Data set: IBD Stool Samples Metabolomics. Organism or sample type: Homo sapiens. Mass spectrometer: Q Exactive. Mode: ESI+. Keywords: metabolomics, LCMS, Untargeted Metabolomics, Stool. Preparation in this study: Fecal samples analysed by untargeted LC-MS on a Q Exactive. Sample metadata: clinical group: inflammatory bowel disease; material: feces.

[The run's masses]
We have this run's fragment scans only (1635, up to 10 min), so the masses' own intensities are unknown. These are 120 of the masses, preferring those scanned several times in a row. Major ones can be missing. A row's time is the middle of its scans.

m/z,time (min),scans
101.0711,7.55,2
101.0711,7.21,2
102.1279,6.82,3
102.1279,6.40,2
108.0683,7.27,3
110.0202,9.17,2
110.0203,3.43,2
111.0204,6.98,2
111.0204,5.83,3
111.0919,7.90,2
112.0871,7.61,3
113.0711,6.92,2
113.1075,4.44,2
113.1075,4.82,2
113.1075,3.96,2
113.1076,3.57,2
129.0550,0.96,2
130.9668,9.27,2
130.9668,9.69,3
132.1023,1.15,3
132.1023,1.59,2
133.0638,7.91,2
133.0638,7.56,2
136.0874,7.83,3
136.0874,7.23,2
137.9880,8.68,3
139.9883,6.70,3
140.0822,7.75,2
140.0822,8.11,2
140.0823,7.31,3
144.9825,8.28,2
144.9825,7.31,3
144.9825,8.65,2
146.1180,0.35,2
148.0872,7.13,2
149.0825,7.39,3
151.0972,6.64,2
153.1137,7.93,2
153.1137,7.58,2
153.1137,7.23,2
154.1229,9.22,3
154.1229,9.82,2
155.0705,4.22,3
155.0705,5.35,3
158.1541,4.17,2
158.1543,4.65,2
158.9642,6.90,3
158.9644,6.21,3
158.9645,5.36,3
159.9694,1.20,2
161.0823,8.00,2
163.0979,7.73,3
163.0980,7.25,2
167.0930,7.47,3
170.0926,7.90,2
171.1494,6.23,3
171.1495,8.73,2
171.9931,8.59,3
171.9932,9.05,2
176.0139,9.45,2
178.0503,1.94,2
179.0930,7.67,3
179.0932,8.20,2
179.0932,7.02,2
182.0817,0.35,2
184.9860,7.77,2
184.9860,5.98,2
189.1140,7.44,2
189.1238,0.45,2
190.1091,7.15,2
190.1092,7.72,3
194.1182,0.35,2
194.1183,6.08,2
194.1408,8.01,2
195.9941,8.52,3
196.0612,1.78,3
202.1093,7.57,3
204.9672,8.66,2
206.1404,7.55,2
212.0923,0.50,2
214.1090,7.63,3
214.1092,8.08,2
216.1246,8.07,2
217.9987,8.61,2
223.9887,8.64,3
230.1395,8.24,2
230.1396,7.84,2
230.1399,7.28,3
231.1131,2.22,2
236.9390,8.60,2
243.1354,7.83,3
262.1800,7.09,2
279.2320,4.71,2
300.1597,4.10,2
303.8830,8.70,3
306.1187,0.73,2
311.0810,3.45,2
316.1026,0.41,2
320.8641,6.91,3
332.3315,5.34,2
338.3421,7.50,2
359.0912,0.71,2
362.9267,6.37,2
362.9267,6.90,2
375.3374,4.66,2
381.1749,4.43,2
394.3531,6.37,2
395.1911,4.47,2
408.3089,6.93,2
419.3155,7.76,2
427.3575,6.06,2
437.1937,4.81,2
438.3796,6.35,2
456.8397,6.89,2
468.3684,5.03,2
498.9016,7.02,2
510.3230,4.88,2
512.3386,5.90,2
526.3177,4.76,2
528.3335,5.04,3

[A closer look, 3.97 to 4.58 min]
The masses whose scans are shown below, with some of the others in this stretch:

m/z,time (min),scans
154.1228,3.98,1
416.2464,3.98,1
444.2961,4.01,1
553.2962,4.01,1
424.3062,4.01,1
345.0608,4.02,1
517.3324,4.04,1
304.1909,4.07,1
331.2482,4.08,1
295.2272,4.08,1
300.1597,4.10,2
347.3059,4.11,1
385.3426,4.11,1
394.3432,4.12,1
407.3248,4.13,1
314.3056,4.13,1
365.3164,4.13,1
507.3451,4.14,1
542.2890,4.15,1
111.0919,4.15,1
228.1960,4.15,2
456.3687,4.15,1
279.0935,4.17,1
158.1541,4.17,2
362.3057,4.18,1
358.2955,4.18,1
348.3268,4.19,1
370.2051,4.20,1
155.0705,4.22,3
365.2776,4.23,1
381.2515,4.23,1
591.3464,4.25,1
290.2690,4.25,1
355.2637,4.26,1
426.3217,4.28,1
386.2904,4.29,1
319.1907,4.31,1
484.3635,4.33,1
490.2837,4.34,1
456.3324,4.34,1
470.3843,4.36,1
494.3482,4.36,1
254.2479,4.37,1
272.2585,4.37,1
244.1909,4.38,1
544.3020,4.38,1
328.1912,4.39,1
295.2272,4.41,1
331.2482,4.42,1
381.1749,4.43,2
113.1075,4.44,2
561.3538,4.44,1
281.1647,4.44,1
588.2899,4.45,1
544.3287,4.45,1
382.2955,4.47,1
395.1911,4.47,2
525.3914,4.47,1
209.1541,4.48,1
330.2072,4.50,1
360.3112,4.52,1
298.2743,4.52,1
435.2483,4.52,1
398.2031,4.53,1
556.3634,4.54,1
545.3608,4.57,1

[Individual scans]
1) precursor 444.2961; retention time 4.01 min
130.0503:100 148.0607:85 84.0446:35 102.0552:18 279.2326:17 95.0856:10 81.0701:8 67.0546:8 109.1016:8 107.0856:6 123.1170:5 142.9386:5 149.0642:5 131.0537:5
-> [M+H]+ of C23H41NO7; a weak lead is 2-(17-carboxyheptadecanoylamino)pentanedioic acid, O=C(O)CCCCCCCCCCCCCCCCC(=O)NC(CCC(=O)O)C(=O)O or something close to it. (p = 0.52). Class: Carboxylic acids and derivatives.
Candidates for C23H41NO7 [M+H]+, with the chance of each: 2-(17-carboxyheptadecanoylamino)pentanedioic acid, O=C(O)CCCCCCCCCCCCCCCCC(=O)NC(CCC(=O)O)C(=O)O, p=0.17 | O=C(O)CCC(NC(=O)CCCCCCCC1OC1CCCCCCCCO)C(=O)O (in silico), p=0.05 | CCCCCCC(O)CC1OC1CCCCCCCC(=O)NC(CCC(=O)O)C(=O)O (in silico), p=0.04 | something else, p=0.74
Annotated peaks: 279.2326 C18H31O2+ | 148.0607 C5H10NO4+ | 130.0503 C5H8NO3+ | 123.1170 C9H15+ | 109.1016 C8H13+ | 107.0856 C8H11+ | 102.0552 C4H8NO2+ | 95.0856 C7H11+ | 84.0446 C4H6NO+ | 81.0701 C6H9+ | 67.0546 C5H7+

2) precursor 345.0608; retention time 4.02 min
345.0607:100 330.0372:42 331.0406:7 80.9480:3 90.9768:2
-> C17H13O8+; most likely C17H12O8 as [M+H]+. No structure assigned. (p = 0.94). Class: Flavonoids.
Annotated peaks: 345.0607 C17H13O8+ (precursor) | 330.0372 C16H10O8+•

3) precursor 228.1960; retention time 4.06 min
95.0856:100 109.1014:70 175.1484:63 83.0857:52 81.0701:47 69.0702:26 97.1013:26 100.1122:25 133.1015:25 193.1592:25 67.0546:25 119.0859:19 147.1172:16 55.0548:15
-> Ion formula C13H26NO2+; adduct and structure open. (p = 1.00). Class: Fatty Acyls.
Annotated peaks: 193.1592 C13H21O+ | 175.1484 C13H19+ | 147.1172 C11H15+ | 133.1015 C10H13+ | 119.0859 C9H11+ | 109.1014 C8H13+ | 100.1122 C6H14N+ | 97.1013 C7H13+ | 95.0856 C7H11+ | 83.0857 C6H11+ | 81.0701 C6H9+ | 69.0702 C5H9+ | 67.0546 C5H7+ | 55.0548 C4H7+

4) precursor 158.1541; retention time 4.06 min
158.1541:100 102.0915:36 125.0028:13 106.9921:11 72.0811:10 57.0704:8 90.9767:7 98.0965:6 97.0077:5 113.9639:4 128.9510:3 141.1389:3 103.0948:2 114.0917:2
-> Ion formula C9H20NO+; adduct and structure open. (p = 1.00).
Annotated peaks: 158.1541 C9H20NO+ (precursor) | 114.0917 C6H12NO+ | 102.0915 C5H12NO+ | 98.0965 C6H12N+ | 72.0811 C4H10N+ | 57.0704 C4H9+

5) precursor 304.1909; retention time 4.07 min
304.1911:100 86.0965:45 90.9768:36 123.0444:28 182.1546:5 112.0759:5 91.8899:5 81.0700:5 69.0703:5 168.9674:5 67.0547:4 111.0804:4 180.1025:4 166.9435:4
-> Ion formula C18H26NO3+; adduct and structure open. (p = 1.00).
Annotated peaks: 304.1911 C18H26NO3+ (precursor) | 182.1546 C11H20NO+ | 180.1025 C10H14NO2+ | 123.0444 C7H7O2+ | 112.0759 C6H10NO+ | 111.0804 C7H11O+ | 86.0965 C5H12N+ | 81.0700 C6H9+ | 69.0703 C5H9+ | 67.0547 C5H7+

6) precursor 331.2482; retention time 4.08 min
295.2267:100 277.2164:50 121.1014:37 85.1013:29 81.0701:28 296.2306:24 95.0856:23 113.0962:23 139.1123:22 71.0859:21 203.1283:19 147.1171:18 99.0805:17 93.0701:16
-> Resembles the [M+H]+ spectrum of FA 18:1;O2 (m/z 315.2530); the precursor differs by +O. 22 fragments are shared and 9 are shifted. That gives C18H34O5 ([M+H]+). The scaffold is a hypothesis.
Annotated peaks: 295.2267 C18H31O3+ | 277.2164 C18H29O2+ | 203.1283 C10H19O4+ | 147.1171 C11H15+ | 139.1123 C9H15O+ | 121.1014 C9H13+ | 113.0962 C7H13O+ | 99.0805 C6H11O+ | 95.0856 C7H11+ | 93.0701 C7H9+ | 85.1013 C6H13+ | 81.0701 C6H9+ | 71.0859 C5H11+

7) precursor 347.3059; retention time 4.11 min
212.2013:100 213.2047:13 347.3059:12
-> C22H39N2O+; most likely C22H39N2O as [M]+. No structure assigned. (p = 0.91). Class: Benzene and substituted derivatives.
Candidates for C22H39N2O [M]+, with the chance of each: benzyl-[3-(decanoylamino)propyl]-dimethylazanium, CCCCCCCCCC(=O)NCCC[N+](C)(C)Cc1ccccc1, p=0.48 | benzyl-[2-(decanoylamino)propyl]-dimethylazanium, CCCCCCCCCC(=O)NC(C)C[N+](C)(C)Cc1ccccc1, p=0.06 | something else, p=0.46
Annotated peaks: 347.3059 C22H39N2O+ (precursor) | 212.2013 C13H26NO+

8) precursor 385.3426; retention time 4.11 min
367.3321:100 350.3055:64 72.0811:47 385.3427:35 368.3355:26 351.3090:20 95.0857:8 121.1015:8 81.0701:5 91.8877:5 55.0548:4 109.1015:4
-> C22H45N2O3+; most likely C22H44N2O3 as [M+H]+. No structure assigned. (p = 0.98).
Annotated peaks: 385.3427 C22H45N2O3+ (precursor) | 367.3321 C22H43N2O2+ | 350.3055 C22H40NO2+ | 121.1015 C9H13+ | 109.1015 C8H13+ | 95.0857 C7H11+ | 81.0701 C6H9+ | 72.0811 C4H10N+ | 55.0548 C4H7+

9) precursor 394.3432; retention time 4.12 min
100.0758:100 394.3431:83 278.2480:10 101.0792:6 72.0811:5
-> C23H44N3O2+; most likely C23H43N3O2 as [M+H]+. No structure assigned. (p = 0.97).
Candidates for C23H43N3O2 [M+H]+, with the chance of each: CCCCCC=CCC=CCCCC(=O)NCCCCNCCCNC(C)=O (in silico), p=0.15 | something else, p=0.85
Annotated peaks: 394.3431 C23H44N3O2+ (precursor) | 278.2480 C18H32NO+ | 100.0758 C5H10NO+ | 72.0811 C4H10N+

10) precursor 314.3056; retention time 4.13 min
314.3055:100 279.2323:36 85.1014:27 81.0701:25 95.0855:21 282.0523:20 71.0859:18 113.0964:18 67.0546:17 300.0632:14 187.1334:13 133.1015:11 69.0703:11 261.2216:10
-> Ion formula probably C19H40NO2+. This spectrum alone may not be enough to confirm it. (p = 0.58).
Annotated peaks: 314.3055 C19H40NO2+ (precursor) | 133.1015 C10H13+ | 113.0964 C7H13O+ | 95.0855 C7H11+ | 85.1014 C6H13+ | 81.0701 C6H9+ | 71.0859 C5H11+ | 69.0703 C5H9+ | 67.0546 C5H7+

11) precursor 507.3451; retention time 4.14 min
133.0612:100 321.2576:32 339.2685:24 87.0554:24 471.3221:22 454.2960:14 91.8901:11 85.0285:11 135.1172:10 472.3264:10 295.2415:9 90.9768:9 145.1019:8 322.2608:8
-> Level 3: C28H46N2O6 | [M+H]+ | Asn-UDCA or isomer | CC(CCC(=O)NC(CC(N)=O)C(=O)O)C1CCC2C3C(O)CC4CC(O)CCC4(C)C3CCC12C The spectrum does not separate it from Asn-DCA (CC(CCC(=O)NC(CC(N)=O)C(=O)O)C1CCC2C3CCC4CC(O)CCC4(C)C3CC(O)C12C).
Annotated peaks: 471.3221 C28H43N2O4+ | 454.2960 C28H40NO4+ | 339.2685 C24H35O+ | 295.2415 C22H31+ | 145.1019 C11H13+ | 135.1172 C10H15+ | 133.0612 C4H9N2O3+ | 87.0554 C3H7N2O+

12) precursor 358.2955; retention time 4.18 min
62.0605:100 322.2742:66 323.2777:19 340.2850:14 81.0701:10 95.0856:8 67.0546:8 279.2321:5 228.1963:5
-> Ion formula C20H40NO4+; adduct and structure open. (p = 0.99). Class: Organonitrogen compounds.
Annotated peaks: 340.2850 C20H38NO3+ | 322.2742 C20H36NO2+ | 279.2321 C18H31O2+ | 228.1963 C13H26NO2+ | 95.0856 C7H11+ | 81.0701 C6H9+ | 67.0546 C5H7+ | 62.0605 C2H8NO+

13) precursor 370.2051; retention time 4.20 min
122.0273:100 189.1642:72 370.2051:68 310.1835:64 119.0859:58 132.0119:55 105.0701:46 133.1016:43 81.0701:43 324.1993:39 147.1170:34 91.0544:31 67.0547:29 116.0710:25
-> C19H32NO4S+; most likely C19H31NO4S as [M+H]+. No structure assigned. (p = 0.88).
Candidates for C19H31NO4S [M+H]+, with the chance of each: CCCCCCCC=CC=CC=CC(CC(=O)O)SCC(N)C(=O)O (in silico), p=0.14 | something else, p=0.86
Annotated peaks: 370.2051 C19H32NO4S+ (precursor) | 324.1993 C18H30NO2S+ | 310.1835 C17H28NO2S+ | 189.1642 C14H21+ | 147.1170 C11H15+ | 133.1016 C10H13+ | 132.0119 C4H6NO2S+ | 122.0273 C3H8NO2S+ | 119.0859 C9H11+ | 116.0710 C5H10NO2+ | 105.0701 C8H9+ | 91.0544 C7H7+ | 81.0701 C6H9+ | 67.0547 C5H7+

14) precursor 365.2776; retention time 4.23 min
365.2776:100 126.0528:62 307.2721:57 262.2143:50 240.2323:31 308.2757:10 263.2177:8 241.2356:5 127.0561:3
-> [M+Na]+ of C19H38N2O3: Lauramidopropyl betaine, CCCCCCCCCCCC(=O)NCCC[N+](C)(C)CC(=O)[O-], or an isomer much like it. (p = 0.93). Class: Carboxylic acids and derivatives.
Annotated peaks: 365.2776 C19H38N2NaO3+ (precursor) | 307.2721 C17H36N2NaO+ | 262.2143 C15H29NNaO+ | 240.2323 C15H30NO+ | 126.0528 C4H9NNaO2+

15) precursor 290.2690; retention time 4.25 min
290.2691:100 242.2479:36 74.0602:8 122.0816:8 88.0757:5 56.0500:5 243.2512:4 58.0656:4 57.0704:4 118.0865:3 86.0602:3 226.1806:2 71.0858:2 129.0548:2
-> Ion formula C16H36NO3+; adduct and structure open. (p = 0.99). Class: Organonitrogen compounds.
Annotated peaks: 290.2691 C16H36NO3+ (precursor) | 242.2479 C15H32NO+ | 122.0816 C4H12NO3+ | 118.0865 C5H12NO2+ | 88.0757 C4H10NO+ | 86.0602 C4H8NO+ | 74.0602 C3H8NO+ | 71.0858 C5H11+ | 58.0656 C3H8N+ | 57.0704 C4H9+ | 56.0500 C3H6N+

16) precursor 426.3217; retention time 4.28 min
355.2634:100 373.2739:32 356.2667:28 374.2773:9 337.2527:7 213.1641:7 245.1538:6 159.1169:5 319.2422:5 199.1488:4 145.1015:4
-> [M+NH4]+, C24H40O5, CC(CCC(=O)O)C1CCC2C3C(O)CC4CC(O)CCC4(C)C3CC(O)C12C, cholic acid [level 2]. Class: Lipids and lipid-like molecules / Steroids and steroid derivatives.
Annotated peaks: 373.2739 C24H37O3+ | 355.2634 C24H35O2+ | 337.2527 C24H33O+ | 213.1641 C16H21+ | 199.1488 C15H19+ | 159.1169 C12H15+ | 145.1015 C11H13+

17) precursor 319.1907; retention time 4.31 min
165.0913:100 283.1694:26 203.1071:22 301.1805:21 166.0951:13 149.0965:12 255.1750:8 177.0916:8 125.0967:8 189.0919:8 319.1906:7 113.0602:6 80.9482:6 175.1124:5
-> Ion formula C19H27O4+; adduct and structure open. (p = 1.00).
Annotated peaks: 319.1906 C19H27O4+ (precursor) | 301.1805 C19H25O3+ | 283.1694 C19H23O2+ | 255.1750 C18H23O+ | 203.1071 C13H15O2+ | 189.0919 C12H13O2+ | 177.0916 C11H13O2+ | 175.1124 C12H15O+ | 165.0913 C10H13O2+ | 149.0965 C10H13O+ | 125.0967 C8H13O+ | 113.0602 C6H9O2+

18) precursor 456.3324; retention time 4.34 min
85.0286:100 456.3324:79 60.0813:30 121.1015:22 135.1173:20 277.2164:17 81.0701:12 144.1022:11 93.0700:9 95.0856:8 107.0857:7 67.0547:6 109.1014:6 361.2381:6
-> CAR 18:2;O2, C25H45NO6, [M+H]+; acylcarnitine by its class-specific fragments. Only the carbons, unsaturation and extra oxygens of the chain are known.
Annotated peaks: 456.3324 C25H46NO6+ (precursor) | 361.2381 C22H33O4+ | 277.2164 C18H29O2+ | 144.1022 C7H14NO2+ | 135.1173 C10H15+ | 121.1015 C9H13+ | 109.1014 C8H13+ | 107.0857 C8H11+ | 95.0856 C7H11+ | 93.0700 C7H9+ | 85.0286 C4H5O2+ | 81.0701 C6H9+ | 67.0547 C5H7+ | 60.0813 C3H10N+

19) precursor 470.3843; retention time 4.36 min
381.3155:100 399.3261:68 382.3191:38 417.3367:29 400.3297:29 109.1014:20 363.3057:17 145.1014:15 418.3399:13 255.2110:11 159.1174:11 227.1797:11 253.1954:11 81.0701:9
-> C27H52NO5+; most likely C27H48O5 as [M+NH4]+. No structure assigned. (p = 0.99). Class: Steroids and steroid derivatives.
Candidates for C27H48O5 [M+NH4]+, with the chance of each: 5beta-Bufol, CC(CCCC(C)(O)CO)C1CCC2C3C(O)CC4CC(O)CCC4(C)C3CC(O)C12C, p=0.14 | 5b-Cholestane-3a,7a,12a,24,25-pentol, CC(CCC(O)C(C)(C)O)C1CCC2C3C(O)CC4CC(O)CCC4(C)C3CC(O)C12C, p=0.08 | 5b-Cholestane-3a,7a,12a,23R,25-pentol, CC(CC(O)CC(C)(C)O)C1CCC2C3C(O)CC4CC(O)CCC4(C)C3CC(O)C12C, p=0.05 | 5beta-cholestane-3alpha,7alpha,12alpha,24,26-pentol, CC(CO)C(O)CCC(C)C1CCC2C3C(O)CC4CC(O)CCC4(C)C3CC(O)C12C, p=0.04 | something else, p=0.69
Annotated peaks: 417.3367 C27H45O3+ | 399.3261 C27H43O2+ | 381.3155 C27H41O+ | 255.2110 C19H27+ | 253.1954 C19H25+ | 227.1797 C17H23+ | 159.1174 C12H15+ | 145.1014 C11H13+ | 109.1014 C8H13+ | 81.0701 C6H9+

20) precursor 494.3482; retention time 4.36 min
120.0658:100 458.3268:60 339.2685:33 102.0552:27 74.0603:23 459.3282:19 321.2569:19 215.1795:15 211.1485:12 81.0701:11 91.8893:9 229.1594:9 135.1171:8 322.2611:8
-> C28H48NO6+; most likely C28H47NO6 as [M+H]+. No structure assigned. (p = 0.96). Class: Steroids and steroid derivatives.
Candidates for C28H47NO6 [M+H]+, with the chance of each: CC(O)C(NC(=O)CCC(C)C1CCC2C3C(O)CC4CCCCC4(C)C3CC(O)C12C)C(=O)O (in silico), p=0.06 | Thr-DCA, CC(O)C(NC(=O)CCC(C)C1CCC2C3CCC4CC(O)CCC4(C)C3CC(O)C12C)C(=O)O, p=0.06 | something else, p=0.88
Annotated peaks: 458.3268 C28H44NO4+ | 229.1594 C16H21O+ | 215.1795 C16H23+ | 211.1485 C16H19+ | 135.1171 C10H15+ | 120.0658 C4H10NO3+ | 102.0552 C4H8NO2+ | 81.0701 C6H9+ | 74.0603 C3H8NO+

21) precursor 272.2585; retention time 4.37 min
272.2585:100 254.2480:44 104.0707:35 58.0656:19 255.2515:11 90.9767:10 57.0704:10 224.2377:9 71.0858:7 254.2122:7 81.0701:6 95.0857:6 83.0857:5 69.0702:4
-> Ion formula C16H34NO2+; adduct and structure open. (p = 0.96).
Annotated peaks: 272.2585 C16H34NO2+ (precursor) | 254.2480 C16H32NO+ | 224.2377 C15H30N+ | 104.0707 C4H10NO2+ | 95.0857 C7H11+ | 83.0857 C6H11+ | 81.0701 C6H9+ | 71.0858 C5H11+ | 69.0702 C5H9+ | 58.0656 C3H8N+ | 57.0704 C4H9+

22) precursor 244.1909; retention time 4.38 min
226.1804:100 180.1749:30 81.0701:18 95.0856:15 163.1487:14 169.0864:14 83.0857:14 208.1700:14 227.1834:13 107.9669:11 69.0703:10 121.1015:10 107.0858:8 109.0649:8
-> C13H26NO3+; most likely C13H25NO3 as [M+H]+. No structure assigned. (p = 0.94). Class: Fatty Acyls.
Candidates for C13H25NO3 [M+H]+, with the chance of each: 13-amino-13-oxotridecanoic acid, NC(=O)CCCCCCCCCCCC(=O)O (in silico), p=0.21 | something else, p=0.79
Annotated peaks: 226.1804 C13H24NO2+ | 208.1700 C13H22NO+ | 180.1749 C12H22N+ | 163.1487 C12H19+ | 121.1015 C9H13+ | 109.0649 C7H9O+ | 107.0858 C8H11+ | 95.0856 C7H11+ | 83.0857 C6H11+ | 81.0701 C6H9+ | 69.0703 C5H9+

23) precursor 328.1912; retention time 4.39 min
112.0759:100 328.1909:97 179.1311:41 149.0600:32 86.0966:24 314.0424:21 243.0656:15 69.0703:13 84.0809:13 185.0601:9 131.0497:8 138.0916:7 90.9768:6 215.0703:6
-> Ion formula C20H26NO3+; adduct and structure open. (p = 0.94).
Annotated peaks: 328.1909 C20H26NO3+ (precursor) | 215.0703 C13H11O3+ | 185.0601 C12H9O2+ | 179.1311 C11H17NO+• | 149.0600 C9H9O2+ | 138.0916 C8H12NO+ | 131.0497 C9H7O+ | 112.0759 C6H10NO+ | 86.0966 C5H12N+ | 84.0809 C5H10N+ | 69.0703 C5H9+

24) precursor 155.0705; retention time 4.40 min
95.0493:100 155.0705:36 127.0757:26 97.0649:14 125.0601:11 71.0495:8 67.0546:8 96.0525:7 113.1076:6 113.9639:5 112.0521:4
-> Ion formula C8H11O3+; adduct and structure open. (p = 1.00).
Annotated peaks: 155.0705 C8H11O3+ (precursor) | 127.0757 C7H11O2+ | 125.0601 C7H9O2+ | 97.0649 C6H9O+ | 95.0493 C6H7O+ | 71.0495 C4H7O+ | 67.0546 C5H7+

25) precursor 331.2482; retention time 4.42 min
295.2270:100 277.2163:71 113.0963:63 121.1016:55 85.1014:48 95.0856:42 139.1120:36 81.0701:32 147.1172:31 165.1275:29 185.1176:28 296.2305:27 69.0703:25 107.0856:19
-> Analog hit: FA 18:1;O2 | [M+H]+ | delta +15.9949 | +O. 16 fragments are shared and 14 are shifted. Ion C18H35O5+, neutral C18H34O5. The link is tentative.
Annotated peaks: 295.2270 C18H31O3+ | 277.2163 C18H29O2+ | 165.1275 C11H17O+ | 147.1172 C11H15+ | 139.1120 C9H15O+ | 121.1016 C9H13+ | 113.0963 C7H13O+ | 107.0856 C8H11+ | 95.0856 C7H11+ | 85.1014 C6H13+ | 81.0701 C6H9+ | 69.0703 C5H9+

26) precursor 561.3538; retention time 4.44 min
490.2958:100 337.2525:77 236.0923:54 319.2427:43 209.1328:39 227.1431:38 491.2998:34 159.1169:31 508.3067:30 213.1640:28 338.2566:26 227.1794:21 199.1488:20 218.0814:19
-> C31H49N2O7+; most likely C31H45NO7 as [M+NH4]+. No structure assigned. (p = 0.95). Class: Steroids and steroid derivatives.
Candidates for C31H45NO7 [M+NH4]+, with the chance of each: CC(CCC(=O)Nc1ccc(O)c(C(=O)O)c1)C1CCC2C3C(O)CC4CC(O)CCC4(C)C3CC(O)C12C (in silico), p=0.15 | something else, p=0.85
Annotated peaks: 508.3067 C31H42NO5+ | 490.2958 C31H40NO4+ | 337.2525 C24H33O+ | 319.2427 C24H31+ | 236.0923 C12H14NO4+ | 227.1794 C17H23+ | 227.1431 C16H19O+ | 218.0814 C12H12NO3+ | 213.1640 C16H21+ | 209.1328 C16H17+ | 199.1488 C15H19+ | 159.1169 C12H15+

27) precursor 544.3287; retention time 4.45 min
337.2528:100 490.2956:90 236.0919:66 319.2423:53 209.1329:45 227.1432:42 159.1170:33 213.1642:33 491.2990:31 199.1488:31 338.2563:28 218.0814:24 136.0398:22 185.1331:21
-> Appears at about the same time as scan 26, and the two masses fit one molecule, C31H45NO7, as [M+NH4]+ there and [M+H]+ here. So this ion is probably C31H46NO7+.
Candidates for C31H45NO7 [M+H]+, with the chance of each: CC(CCC(=O)Nc1ccc(O)c(C(=O)O)c1)C1CCC2C3C(O)CC4CC(O)CCC4(C)C3CC(O)C12C (in silico), p=0.17 | something else, p=0.83
Annotated peaks: 490.2956 C31H40NO4+ | 337.2528 C24H33O+ | 319.2423 C24H31+ | 236.0919 C12H14NO4+ | 227.1432 C16H19O+ | 218.0814 C12H12NO3+ | 213.1642 C16H21+ | 209.1329 C16H17+ | 199.1488 C15H19+ | 185.1331 C14H17+ | 159.1170 C12H15+ | 136.0398 C7H6NO2+

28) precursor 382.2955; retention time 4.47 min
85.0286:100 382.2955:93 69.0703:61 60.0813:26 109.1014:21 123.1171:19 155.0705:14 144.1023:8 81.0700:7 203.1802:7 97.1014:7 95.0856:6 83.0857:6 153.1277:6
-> Ion formula C22H40NO4+; adduct and structure open. (p = 1.00).
Annotated peaks: 382.2955 C22H40NO4+ (precursor) | 203.1802 C15H23+ | 155.0705 C8H11O3+ | 153.1277 C10H17O+ | 144.1023 C7H14NO2+ | 123.1171 C9H15+ | 109.1014 C8H13+ | 97.1014 C7H13+ | 95.0856 C7H11+ | 85.0286 C4H5O2+ | 83.0857 C6H11+ | 81.0700 C6H9+ | 69.0703 C5H9+ | 60.0813 C3H10N+

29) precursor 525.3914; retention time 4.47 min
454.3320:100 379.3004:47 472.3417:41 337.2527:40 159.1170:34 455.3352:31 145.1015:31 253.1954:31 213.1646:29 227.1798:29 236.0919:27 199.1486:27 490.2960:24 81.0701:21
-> C29H53N2O6+; most likely C29H49NO6 as [M+NH4]+. No structure assigned. (p = 0.95). Class: Steroids and steroid derivatives.
Annotated peaks: 472.3417 C29H46NO4+ | 454.3320 C29H44NO3+ | 379.3004 C27H39O+ | 253.1954 C19H25+ | 236.0919 C12H14NO4+ | 227.1798 C17H23+ | 213.1646 C16H21+ | 199.1486 C15H19+ | 159.1170 C12H15+ | 145.1015 C11H13+ | 81.0701 C6H9+

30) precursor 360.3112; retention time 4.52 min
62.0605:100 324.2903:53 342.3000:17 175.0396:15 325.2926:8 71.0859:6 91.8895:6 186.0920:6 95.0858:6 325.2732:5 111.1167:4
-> C20H42NO4+; most likely C20H41NO4 as [M+H]+. No structure assigned. (p = 0.96).
Candidates for C20H41NO4 [M+H]+, with the chance of each: 9,10-dihydroxy-N-(2-hydroxyethyl)octadecanamide, CCCCCCCCC(O)C(O)CCCCCCCC(=O)NCCO, p=0.10 | something else, p=0.90
Annotated peaks: 342.3000 C20H40NO3+ | 325.2732 C20H37O3+ | 324.2903 C20H38NO2+ | 111.1167 C8H15+ | 95.0858 C7H11+ | 71.0859 C5H11+ | 62.0605 C2H8NO+

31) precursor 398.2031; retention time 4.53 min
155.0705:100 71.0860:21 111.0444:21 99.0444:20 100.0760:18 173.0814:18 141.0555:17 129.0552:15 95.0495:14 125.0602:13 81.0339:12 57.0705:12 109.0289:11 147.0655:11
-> C16H32NO10+; most likely C16H28O10 as [M+NH4]+. No structure assigned. (p = 0.78).
Annotated peaks: 173.0814 C8H13O4+ | 155.0705 C8H11O3+ | 147.0655 C6H11O4+ | 141.0555 C7H9O3+ | 129.0552 C6H9O3+ | 125.0602 C7H9O2+ | 111.0444 C6H7O2+ | 109.0289 C6H5O2+ | 99.0444 C5H7O2+ | 95.0495 C6H7O+ | 81.0339 C5H5O+ | 71.0860 C5H11+ | 57.0705 C4H9+

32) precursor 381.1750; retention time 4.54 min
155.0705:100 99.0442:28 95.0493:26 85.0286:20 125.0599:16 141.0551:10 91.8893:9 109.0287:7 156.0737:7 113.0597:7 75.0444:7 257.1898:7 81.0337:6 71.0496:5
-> Ion formula C16H29O10+; adduct and structure open. (p = 0.98).
Annotated peaks: 155.0705 C8H11O3+ | 141.0551 C7H9O3+ | 125.0599 C7H9O2+ | 113.0597 C6H9O2+ | 109.0287 C6H5O2+ | 99.0442 C5H7O2+ | 95.0493 C6H7O+ | 85.0286 C4H5O2+ | 81.0337 C5H5O+ | 75.0444 C3H7O2+ | 71.0496 C4H7O+

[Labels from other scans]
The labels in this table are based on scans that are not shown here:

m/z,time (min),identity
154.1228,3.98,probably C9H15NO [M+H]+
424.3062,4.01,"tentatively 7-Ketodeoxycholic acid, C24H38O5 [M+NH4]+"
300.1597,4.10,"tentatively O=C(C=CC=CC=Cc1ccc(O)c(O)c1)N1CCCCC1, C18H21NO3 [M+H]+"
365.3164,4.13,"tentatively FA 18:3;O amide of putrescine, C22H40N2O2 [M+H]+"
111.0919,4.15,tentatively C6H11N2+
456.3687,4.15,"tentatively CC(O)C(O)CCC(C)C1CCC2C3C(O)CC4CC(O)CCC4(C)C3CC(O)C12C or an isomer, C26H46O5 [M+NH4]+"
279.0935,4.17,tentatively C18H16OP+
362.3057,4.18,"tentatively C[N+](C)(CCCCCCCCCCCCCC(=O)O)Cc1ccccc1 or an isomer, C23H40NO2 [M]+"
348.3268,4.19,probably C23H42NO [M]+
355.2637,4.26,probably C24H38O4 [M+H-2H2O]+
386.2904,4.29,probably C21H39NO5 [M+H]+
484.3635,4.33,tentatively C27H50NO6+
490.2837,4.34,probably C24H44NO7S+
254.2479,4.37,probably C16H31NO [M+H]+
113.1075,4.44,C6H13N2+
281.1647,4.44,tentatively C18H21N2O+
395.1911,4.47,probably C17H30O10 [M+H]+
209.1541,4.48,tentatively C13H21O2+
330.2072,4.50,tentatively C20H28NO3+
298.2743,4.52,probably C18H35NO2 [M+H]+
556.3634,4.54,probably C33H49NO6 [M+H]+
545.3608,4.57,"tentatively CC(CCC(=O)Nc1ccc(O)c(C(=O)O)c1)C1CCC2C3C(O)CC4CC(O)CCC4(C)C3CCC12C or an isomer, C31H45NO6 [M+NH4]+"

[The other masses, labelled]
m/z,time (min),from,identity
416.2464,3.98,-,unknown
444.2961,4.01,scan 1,"tentatively 2-(17-carboxyheptadecanoylamino)pentanedioic acid or an isomer, C23H41NO7 [M+H]+"
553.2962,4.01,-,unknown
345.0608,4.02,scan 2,probably C17H12O8 [M+H]+
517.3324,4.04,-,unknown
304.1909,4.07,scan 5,C18H26NO3+
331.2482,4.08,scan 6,probably C18H34O5 [M+H]+
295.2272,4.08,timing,probably [M+H-2H2O]+ of the molecule that gives 331.2482 (C18H34O5)
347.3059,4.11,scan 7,probably C22H39N2O [M]+
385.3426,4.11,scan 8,probably C22H44N2O3 [M+H]+
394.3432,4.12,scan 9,probably C23H43N3O2 [M+H]+
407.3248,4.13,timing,probably [M+Na]+ of the molecule that gives 385.3426 (C22H44N2O3)
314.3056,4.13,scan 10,tentatively C19H40NO2+
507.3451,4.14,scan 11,"tentatively Asn-UDCA or an isomer, C28H46N2O6 [M+H]+"
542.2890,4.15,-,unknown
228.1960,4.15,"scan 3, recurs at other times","C13H26NO2+ (perhaps background, or a peak's tail)"
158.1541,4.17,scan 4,C9H20NO+
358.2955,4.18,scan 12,C20H40NO4+
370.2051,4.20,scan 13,probably C19H31NO4S [M+H]+
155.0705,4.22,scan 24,C8H11O3+
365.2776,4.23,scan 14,"Lauramidopropyl betaine or an isomer, C19H38N2O3 [M+Na]+, usually a lab contaminant"
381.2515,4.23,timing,"probably [M+K]+ of the molecule that gives 365.2776 (Lauramidopropyl betaine or an isomer), usually a lab contaminant"
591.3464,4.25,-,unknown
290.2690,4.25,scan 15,C16H36NO3+
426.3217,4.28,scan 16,"putatively cholic acid, C24H40O5 [M+NH4]+"
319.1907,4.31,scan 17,C19H27O4+
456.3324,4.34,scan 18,"CAR 18:2;O2, C25H45NO6 [M+H]+"
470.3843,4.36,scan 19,probably C27H48O5 [M+NH4]+
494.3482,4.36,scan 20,probably C28H47NO6 [M+H]+
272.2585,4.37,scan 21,C16H34NO2+
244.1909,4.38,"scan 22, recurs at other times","probably C13H25NO3 [M+H]+ (perhaps background, or a peak's tail)"
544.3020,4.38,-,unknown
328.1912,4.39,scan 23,C20H26NO3+
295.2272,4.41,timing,probably [M+H-2H2O]+ of the molecule that gives 331.2482 (C18H34O5)
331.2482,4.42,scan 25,probably C18H34O5 [M+H]+
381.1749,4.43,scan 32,C16H29O10+
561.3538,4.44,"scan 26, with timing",probably [M+NH4]+ of the molecule that gives 544.3287 (C31H45NO7)
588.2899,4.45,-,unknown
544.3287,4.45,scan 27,probably C31H45NO7 [M+H]+
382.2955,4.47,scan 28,C22H40NO4+
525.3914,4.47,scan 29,probably C29H49NO6 [M+NH4]+
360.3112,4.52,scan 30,probably C20H41NO4 [M+H]+
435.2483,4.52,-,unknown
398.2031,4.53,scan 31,probably C16H28O10 [M+NH4]+

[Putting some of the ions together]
- At 4.08 min, 2 masses probably come from one molecule, C18H34O5: 331.2482 [M+H]+ and 295.2272 [M+H-2H2O]+.
- At 4.11 min, 2 masses probably come from one molecule, C22H44N2O3: 385.3426 [M+H]+ and 407.3248 [M+Na]+.
- At 4.23 min, 2 masses probably come from one molecule, Lauramidopropyl betaine or an isomer (C19H38N2O3), usually a lab contaminant: 365.2776 [M+Na]+ and 381.2515 [M+K]+.
- At 4.42 min, 2 masses probably come from one molecule, C18H34O5: 331.2482 [M+H]+ and 295.2272 [M+H-2H2O]+.
- At 4.45 min, 2 masses probably come from one molecule, C31H45NO7: 544.3287 [M+H]+ and 561.3538 [M+NH4]+.